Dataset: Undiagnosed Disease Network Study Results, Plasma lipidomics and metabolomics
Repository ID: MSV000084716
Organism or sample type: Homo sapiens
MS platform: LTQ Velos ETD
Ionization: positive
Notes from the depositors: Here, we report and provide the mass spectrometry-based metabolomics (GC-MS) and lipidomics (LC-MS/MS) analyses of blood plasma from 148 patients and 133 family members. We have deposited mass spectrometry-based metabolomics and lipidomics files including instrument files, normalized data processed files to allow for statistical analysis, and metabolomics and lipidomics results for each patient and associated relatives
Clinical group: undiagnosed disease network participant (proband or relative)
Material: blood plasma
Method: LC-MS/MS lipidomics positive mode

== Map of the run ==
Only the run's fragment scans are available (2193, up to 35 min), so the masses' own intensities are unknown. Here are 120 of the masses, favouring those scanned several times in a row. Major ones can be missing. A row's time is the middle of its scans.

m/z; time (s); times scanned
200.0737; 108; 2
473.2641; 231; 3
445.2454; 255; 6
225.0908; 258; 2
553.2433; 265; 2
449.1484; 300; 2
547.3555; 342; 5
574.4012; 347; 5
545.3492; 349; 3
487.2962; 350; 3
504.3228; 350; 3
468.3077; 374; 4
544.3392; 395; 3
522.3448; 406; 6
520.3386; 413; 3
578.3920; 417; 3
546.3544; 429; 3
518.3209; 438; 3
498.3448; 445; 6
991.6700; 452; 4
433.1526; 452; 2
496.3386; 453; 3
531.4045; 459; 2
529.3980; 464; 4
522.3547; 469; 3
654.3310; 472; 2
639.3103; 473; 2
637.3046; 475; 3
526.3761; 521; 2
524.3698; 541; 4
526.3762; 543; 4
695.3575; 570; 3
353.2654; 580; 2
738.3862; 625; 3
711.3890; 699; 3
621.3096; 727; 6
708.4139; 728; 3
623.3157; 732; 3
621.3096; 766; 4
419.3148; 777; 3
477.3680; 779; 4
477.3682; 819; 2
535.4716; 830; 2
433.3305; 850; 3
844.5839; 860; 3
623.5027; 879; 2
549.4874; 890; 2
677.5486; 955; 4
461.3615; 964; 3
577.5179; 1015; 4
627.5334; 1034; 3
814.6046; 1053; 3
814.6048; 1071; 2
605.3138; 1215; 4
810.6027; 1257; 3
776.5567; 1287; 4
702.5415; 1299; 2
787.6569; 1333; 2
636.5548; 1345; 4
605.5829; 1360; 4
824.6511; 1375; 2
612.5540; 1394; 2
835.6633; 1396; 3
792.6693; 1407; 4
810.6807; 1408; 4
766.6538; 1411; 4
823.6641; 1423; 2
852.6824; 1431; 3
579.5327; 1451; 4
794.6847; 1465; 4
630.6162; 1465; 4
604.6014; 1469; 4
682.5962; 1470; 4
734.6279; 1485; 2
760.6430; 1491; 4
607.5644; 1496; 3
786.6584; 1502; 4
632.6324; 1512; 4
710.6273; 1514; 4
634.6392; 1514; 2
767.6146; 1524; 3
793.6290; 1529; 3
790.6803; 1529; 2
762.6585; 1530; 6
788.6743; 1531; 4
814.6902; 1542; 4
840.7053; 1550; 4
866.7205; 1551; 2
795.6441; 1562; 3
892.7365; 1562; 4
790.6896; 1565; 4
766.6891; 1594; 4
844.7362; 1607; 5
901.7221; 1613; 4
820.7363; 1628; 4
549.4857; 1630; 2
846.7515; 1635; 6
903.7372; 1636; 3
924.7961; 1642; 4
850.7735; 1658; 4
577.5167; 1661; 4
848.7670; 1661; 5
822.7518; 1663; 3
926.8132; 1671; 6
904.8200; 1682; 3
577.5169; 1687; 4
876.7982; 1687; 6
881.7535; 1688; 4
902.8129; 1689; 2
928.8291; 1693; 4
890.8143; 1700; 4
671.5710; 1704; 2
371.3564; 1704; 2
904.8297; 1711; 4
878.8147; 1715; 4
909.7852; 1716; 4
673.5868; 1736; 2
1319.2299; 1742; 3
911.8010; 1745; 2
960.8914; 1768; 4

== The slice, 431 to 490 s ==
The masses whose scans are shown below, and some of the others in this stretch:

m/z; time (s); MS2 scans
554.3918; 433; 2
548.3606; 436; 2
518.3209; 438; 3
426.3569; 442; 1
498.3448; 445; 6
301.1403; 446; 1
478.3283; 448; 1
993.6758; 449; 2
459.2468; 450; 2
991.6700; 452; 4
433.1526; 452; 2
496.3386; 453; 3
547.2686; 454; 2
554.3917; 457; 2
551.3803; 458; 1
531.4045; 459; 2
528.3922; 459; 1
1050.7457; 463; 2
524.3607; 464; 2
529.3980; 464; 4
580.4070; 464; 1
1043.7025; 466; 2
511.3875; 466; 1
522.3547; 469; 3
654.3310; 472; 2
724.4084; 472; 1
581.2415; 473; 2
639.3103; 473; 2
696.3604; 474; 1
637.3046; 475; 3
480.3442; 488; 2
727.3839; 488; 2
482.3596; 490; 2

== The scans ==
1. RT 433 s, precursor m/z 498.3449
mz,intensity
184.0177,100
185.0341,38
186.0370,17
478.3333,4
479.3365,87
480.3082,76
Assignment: Tentative composition C24H51NO7P+. The selected precursor is its M+2 isotope peak.

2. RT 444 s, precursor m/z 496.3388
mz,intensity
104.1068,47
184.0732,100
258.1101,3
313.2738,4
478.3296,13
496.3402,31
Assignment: Fragments are those of a lysophosphatidylcholine. Mass fits LPC 16:0, C24H50NO7P, as [M+H]+. Branching and the place of the chain on the backbone are not determined.
Fragment ions: 104.1068 = C5H14NO+ | 184.0732 = C5H15NO4P+ | 313.2738 = C19H37O3+ (loss of C5H14NO4P) | 478.3296 = C24H49NO6P+ (loss of H2O) | 496.3402 = precursor

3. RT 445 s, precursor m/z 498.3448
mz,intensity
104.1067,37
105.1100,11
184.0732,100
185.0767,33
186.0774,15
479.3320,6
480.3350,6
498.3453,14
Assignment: The ion is C24H51NO7P+. Likely class: Glycerophospholipids. The selected precursor is its M+2 isotope peak.

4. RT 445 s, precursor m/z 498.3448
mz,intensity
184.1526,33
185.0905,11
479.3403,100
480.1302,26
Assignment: The ion is C24H51NO7P+. The selected precursor is its M+2 isotope peak.

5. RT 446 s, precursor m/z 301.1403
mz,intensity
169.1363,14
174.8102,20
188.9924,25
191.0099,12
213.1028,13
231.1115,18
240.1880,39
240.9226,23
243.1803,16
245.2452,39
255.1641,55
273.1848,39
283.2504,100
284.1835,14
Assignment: The ion is C16H22NaO4+. Another ion of the same compound would help confirm this.

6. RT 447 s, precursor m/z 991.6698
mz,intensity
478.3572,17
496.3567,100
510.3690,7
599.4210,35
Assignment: Comes out with scan 2, and together they fit one molecule, C24H50NO7P, as [M+H]+ there and [2M+H]+ here. The ion is then C48H101N2O14P2+.
Fragment ions: 510.3690 = C29H53NO4P+ | 599.4210 = C30H65O7P2+

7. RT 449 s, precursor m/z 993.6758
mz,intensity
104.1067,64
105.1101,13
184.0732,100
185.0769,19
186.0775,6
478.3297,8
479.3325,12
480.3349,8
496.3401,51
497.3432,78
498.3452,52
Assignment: The ion is C48H101N2O14P2+. The selected precursor is its M+2 isotope peak.

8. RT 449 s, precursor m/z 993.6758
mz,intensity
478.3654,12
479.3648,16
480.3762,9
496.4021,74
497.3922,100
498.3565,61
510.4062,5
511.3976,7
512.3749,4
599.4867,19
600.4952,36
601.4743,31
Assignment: The ion is C48H101N2O14P2+. The selected precursor is its M+2 isotope peak.

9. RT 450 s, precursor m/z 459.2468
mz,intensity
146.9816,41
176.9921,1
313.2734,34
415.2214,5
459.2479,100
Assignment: Tentatively C=COP(=O)(O)OCC(O)COC(=O)CCCCCCCCCCCCCCC or a related isomer (C21H41O7P, [M+Na]+). Likely class: Glycerophospholipids.
Candidates for C21H41O7P [M+Na]+, with the chance of each: C=COP(=O)(O)OCC(O)COC(=O)CCCCCCCCCCCCCCC (25%) | CCCCCCCCCCCCCCCC(=O)OCC(O)COP1(=O)OCCO1 (in silico) (10%) | other (65%)
Fragment ions: 146.9816 = C2H5NaO4P+ | 313.2734 = C19H37O3+ (loss of C2H4NaO4P) | 415.2214 = C19H37NaO6P+ (loss of C2H4O) | 459.2479 = precursor

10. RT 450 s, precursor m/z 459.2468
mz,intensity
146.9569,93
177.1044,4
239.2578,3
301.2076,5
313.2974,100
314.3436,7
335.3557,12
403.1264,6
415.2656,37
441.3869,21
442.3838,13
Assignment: Tentative composition C21H41NaO7P+. A better scan would help confirm this.

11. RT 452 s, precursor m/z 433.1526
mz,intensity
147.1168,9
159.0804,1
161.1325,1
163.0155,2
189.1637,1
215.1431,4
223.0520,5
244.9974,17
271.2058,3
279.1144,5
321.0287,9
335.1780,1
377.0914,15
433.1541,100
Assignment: Formula candidates: C24H27NaO4P+, score 0.24. Neutral losses: C4H8 to 377.0914. By mass alone: 161.1325 C12H17+, 147.1168 C11H15+.

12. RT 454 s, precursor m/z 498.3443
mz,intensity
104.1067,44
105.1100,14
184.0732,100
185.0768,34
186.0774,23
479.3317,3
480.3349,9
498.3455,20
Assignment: Tentative composition C24H51NO7P+. The selected precursor is its M+2 isotope peak.

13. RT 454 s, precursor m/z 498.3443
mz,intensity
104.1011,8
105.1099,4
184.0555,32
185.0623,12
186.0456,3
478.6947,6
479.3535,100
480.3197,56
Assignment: Tentative composition C24H51NO7P+. The selected precursor is its M+2 isotope peak.

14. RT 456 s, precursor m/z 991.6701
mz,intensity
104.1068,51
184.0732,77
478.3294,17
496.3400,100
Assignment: This mass peaks at the same time as that of scan 2, and the two masses fit one molecule, C24H50NO7P, as [M+H]+ there and [2M+H]+ here. So this ion is probably C48H101N2O14P2+.
Fragment ions: 104.1068 = C5H14NO+ | 184.0732 = C5H15NO4P+

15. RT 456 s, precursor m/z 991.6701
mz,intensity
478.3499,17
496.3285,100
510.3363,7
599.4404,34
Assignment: This mass peaks at the same time as that of scan 2, and together they fit one molecule, C24H50NO7P, as [M+H]+ there and [2M+H]+ here. So this ion is probably C48H101N2O14P2+.
Fragment ions: 510.3363 = C35H44NO2+ | 599.4404 = C29H64N2O8P+

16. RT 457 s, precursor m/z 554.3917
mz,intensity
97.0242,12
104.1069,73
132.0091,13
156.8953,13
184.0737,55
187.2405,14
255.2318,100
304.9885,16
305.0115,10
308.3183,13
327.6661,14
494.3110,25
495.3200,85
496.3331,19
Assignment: Tentative composition C26H57N3O7P+. A better scan would help confirm this.
Fragment ions: 104.1069 = C5H14NO+ | 184.0737 = C5H15NO4P+ | 255.2318 = C16H31O2+ | 495.3200 = C23H48N2O7P+ (loss of C3H9N)

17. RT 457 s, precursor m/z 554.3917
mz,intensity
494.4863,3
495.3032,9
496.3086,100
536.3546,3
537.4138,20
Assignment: Tentative composition C26H57N3O7P+. A better scan would help confirm this. Some main peaks are unassigned, so the spectrum may be mixed.

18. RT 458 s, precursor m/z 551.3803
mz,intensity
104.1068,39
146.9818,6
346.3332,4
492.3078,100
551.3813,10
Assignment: Neutral losses: C3H9N to 492.3078. By mass alone: 104.1068 C5H14NO+.

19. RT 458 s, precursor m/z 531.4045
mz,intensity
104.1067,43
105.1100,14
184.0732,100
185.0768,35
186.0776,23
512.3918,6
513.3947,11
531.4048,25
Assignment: Neutral losses: H2O to 513.3947. By mass alone: 104.1067 C5H14NO+.

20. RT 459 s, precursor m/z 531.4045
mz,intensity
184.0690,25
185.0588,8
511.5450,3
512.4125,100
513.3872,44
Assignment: Tentative composition C33H55O5+. A better scan would help confirm this. Some main peaks are unassigned, so the spectrum may be mixed.

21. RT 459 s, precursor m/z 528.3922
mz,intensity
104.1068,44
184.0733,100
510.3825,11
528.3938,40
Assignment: Neutral losses: H2O to 510.3825. By mass alone: 104.1068 C5H14NO+.

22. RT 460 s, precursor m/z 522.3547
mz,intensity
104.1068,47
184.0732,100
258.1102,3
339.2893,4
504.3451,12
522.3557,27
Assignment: Level 3: LPC 18:1 | C26H52NO7P | [M+H]+.
Fragment ions: 104.1068 = C5H14NO+ | 184.0732 = C5H15NO4P+ | 504.3451 = C26H51NO6P+ (loss of H2O) | 522.3557 = precursor

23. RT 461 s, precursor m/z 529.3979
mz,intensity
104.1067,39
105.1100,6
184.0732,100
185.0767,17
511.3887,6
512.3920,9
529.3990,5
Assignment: Formula candidates: C25H58N2O7P+, score 0.13. By mass alone: 104.1067 C5H14NO+.

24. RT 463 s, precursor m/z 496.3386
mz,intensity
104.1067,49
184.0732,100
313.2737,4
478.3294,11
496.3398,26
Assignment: Fragments are those of a lysophosphatidylcholine. Mass fits LPC 16:0, C24H50NO7P, as [M+H]+.
Fragment ions: 104.1067 = C5H14NO+ | 184.0732 = C5H15NO4P+ | 478.3294 = C24H49NO6P+ (loss of H2O) | 496.3398 = precursor

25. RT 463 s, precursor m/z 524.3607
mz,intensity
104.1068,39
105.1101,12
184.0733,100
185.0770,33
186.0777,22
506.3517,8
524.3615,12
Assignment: The ion is C26H53NO7P+. Likely class: Glycerophospholipids. The selected precursor is its M+2 isotope peak.

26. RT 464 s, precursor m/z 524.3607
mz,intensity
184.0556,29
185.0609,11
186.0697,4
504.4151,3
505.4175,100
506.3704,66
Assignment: The ion is C26H53NO7P+. The selected precursor is its M+2 isotope peak.

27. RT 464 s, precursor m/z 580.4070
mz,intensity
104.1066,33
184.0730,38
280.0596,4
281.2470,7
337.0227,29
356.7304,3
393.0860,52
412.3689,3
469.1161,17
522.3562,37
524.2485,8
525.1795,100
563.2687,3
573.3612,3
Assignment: Tentative composition C28H59N3O7P+. A better scan would help confirm this. Some main peaks are unassigned, so the spectrum may be mixed.

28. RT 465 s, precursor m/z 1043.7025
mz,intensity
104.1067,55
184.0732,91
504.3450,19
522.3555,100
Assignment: Appears at about the same time as scan 22, and together they fit one molecule, C26H52NO7P, as [M+H]+ there and [2M+H]+ here. So this ion is probably C52H105N2O14P2+.
Fragment ions: 104.1067 = C5H14NO+ | 184.0732 = C5H15NO4P+

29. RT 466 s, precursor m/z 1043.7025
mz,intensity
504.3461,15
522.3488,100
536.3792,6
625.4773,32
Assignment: Appears at about the same time as scan 22, and the two masses fit one molecule, C26H52NO7P, as [M+H]+ there and [2M+H]+ here. That would make the ion C52H105N2O14P2+.

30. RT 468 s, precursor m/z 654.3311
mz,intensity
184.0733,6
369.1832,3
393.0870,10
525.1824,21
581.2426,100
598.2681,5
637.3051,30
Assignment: Tentative composition C33H54NO8P2+.
Candidates for C33H50O8P2 [M+NH4]+, with the chance of each: CC(C)(C)c1ccc(OP2(=O)OCC3(CO2)COP(=O)(Oc2ccc(C(C)(C)C)cc2C(C)(C)C)OC3)c(C(C)(C)C)c1 (33%) | other (67%)
Fragment ions: 184.0733 = C5H15NO4P+ | 393.0870 = C15H23O8P2+ | 581.2426 = C29H43O8P2+ (loss of C4H11N) | 598.2681 = C29H46NO8P2+ (loss of C4H8) | 637.3051 = C33H51O8P2+ (loss of NH3)

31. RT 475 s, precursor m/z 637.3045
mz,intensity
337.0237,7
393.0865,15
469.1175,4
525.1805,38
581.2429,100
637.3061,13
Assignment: Tentative composition C33H51O8P2+. Another ion of the same compound would help confirm this.
Fragment ions: 337.0237 = C11H15O8P2+ | 393.0865 = C15H23O8P2+ | 469.1175 = C21H27O8P2+ (loss of C12H24) | 525.1805 = C25H35O8P2+ (loss of C8H16) | 581.2429 = C29H43O8P2+ (loss of C4H8) | 637.3061 = precursor

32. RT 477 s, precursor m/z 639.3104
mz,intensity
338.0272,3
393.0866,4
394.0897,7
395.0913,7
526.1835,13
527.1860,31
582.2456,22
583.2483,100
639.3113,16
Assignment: Formula candidates: C31H47N2O12+, score 0.10. Neutral losses: C4H8 to 583.2483.

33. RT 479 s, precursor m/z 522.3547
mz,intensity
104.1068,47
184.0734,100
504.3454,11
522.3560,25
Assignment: Level 3: LPC 18:1 | C26H52NO7P | [M+H]+.
Fragment ions: 104.1068 = C5H14NO+ | 184.0734 = C5H15NO4P+ | 504.3454 = C26H51NO6P+ (loss of H2O) | 522.3560 = precursor

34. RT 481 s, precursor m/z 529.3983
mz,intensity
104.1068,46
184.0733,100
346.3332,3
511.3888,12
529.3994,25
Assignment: Formula candidates: C32H53N2O4+, score 0.84; C25H58N2O7P+, score 0.14. If right, neutral C32H52N2O4, [M+H]+. Under C32H53N2O4+: assigned product ions: 511.3888 C32H51N2O3+, 104.1068 C5H14NO+. Neutral losses: H2O to 511.3888.

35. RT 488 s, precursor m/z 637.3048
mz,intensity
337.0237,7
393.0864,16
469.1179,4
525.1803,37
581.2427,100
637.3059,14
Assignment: Tentative composition C33H51O8P2+. Another ion of the same compound would help confirm this.
Fragment ions: 337.0237 = C11H15O8P2+ | 393.0864 = C15H23O8P2+ | 469.1179 = C21H27O8P2+ (loss of C12H24) | 525.1803 = C25H35O8P2+ (loss of C8H16) | 581.2427 = C29H43O8P2+ (loss of C4H8) | 637.3059 = precursor

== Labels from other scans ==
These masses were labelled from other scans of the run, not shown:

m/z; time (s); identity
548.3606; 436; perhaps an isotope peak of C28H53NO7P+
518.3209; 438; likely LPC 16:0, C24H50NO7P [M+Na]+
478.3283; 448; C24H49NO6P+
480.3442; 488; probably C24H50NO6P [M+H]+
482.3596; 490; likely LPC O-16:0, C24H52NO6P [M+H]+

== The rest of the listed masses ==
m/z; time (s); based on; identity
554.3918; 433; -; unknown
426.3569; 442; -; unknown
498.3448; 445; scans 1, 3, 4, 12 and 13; perhaps an isotope peak of C24H51NO7P+
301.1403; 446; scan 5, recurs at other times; probably C16H22NaO4+ (perhaps background, or a peak's tail)
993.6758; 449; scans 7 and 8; perhaps an isotope peak of C48H101N2O14P2+
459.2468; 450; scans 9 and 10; tentatively C=COP(=O)(O)OCC(O)COC(=O)CCCCCCCCCCCCCCC or an isomer, C21H41O7P [M+Na]+
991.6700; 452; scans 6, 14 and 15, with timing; probably [2M+H]+ of the molecule that gives 496.3386 (LPC 16:0)
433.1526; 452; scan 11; unknown
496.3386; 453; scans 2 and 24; LPC 16:0, C24H50NO7P [M+H]+
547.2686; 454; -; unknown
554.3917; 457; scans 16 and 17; tentatively C26H57N3O7P+
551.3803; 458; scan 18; unknown
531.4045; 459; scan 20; tentatively C33H55O5+ (the spectrum may be mixed)
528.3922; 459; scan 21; unknown
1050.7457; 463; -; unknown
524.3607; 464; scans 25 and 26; perhaps an isotope peak of C26H53NO7P+
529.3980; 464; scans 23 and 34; unknown
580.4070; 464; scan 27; tentatively C28H59N3O7P+ (the spectrum may be mixed)
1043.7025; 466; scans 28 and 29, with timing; probably [2M+H]+ of the molecule that gives 522.3547 (LPC 18:1)
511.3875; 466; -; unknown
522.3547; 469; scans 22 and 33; LPC 18:1, C26H52NO7P [M+H]+
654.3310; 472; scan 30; tentatively C33H54NO8P2+
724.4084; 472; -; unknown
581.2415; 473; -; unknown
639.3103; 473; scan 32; unknown
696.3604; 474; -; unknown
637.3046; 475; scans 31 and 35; tentatively C33H51O8P2+
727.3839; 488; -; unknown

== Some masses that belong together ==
- At 453 s, 2 masses probably come from one molecule, LPC 16:0 (C24H50NO7P): 496.3386 [M+H]+ and 991.6700 [2M+H]+.
- At 469 s, 2 masses probably come from one molecule, LPC 18:1 (C26H52NO7P): 522.3547 [M+H]+ and 1043.7025 [2M+H]+.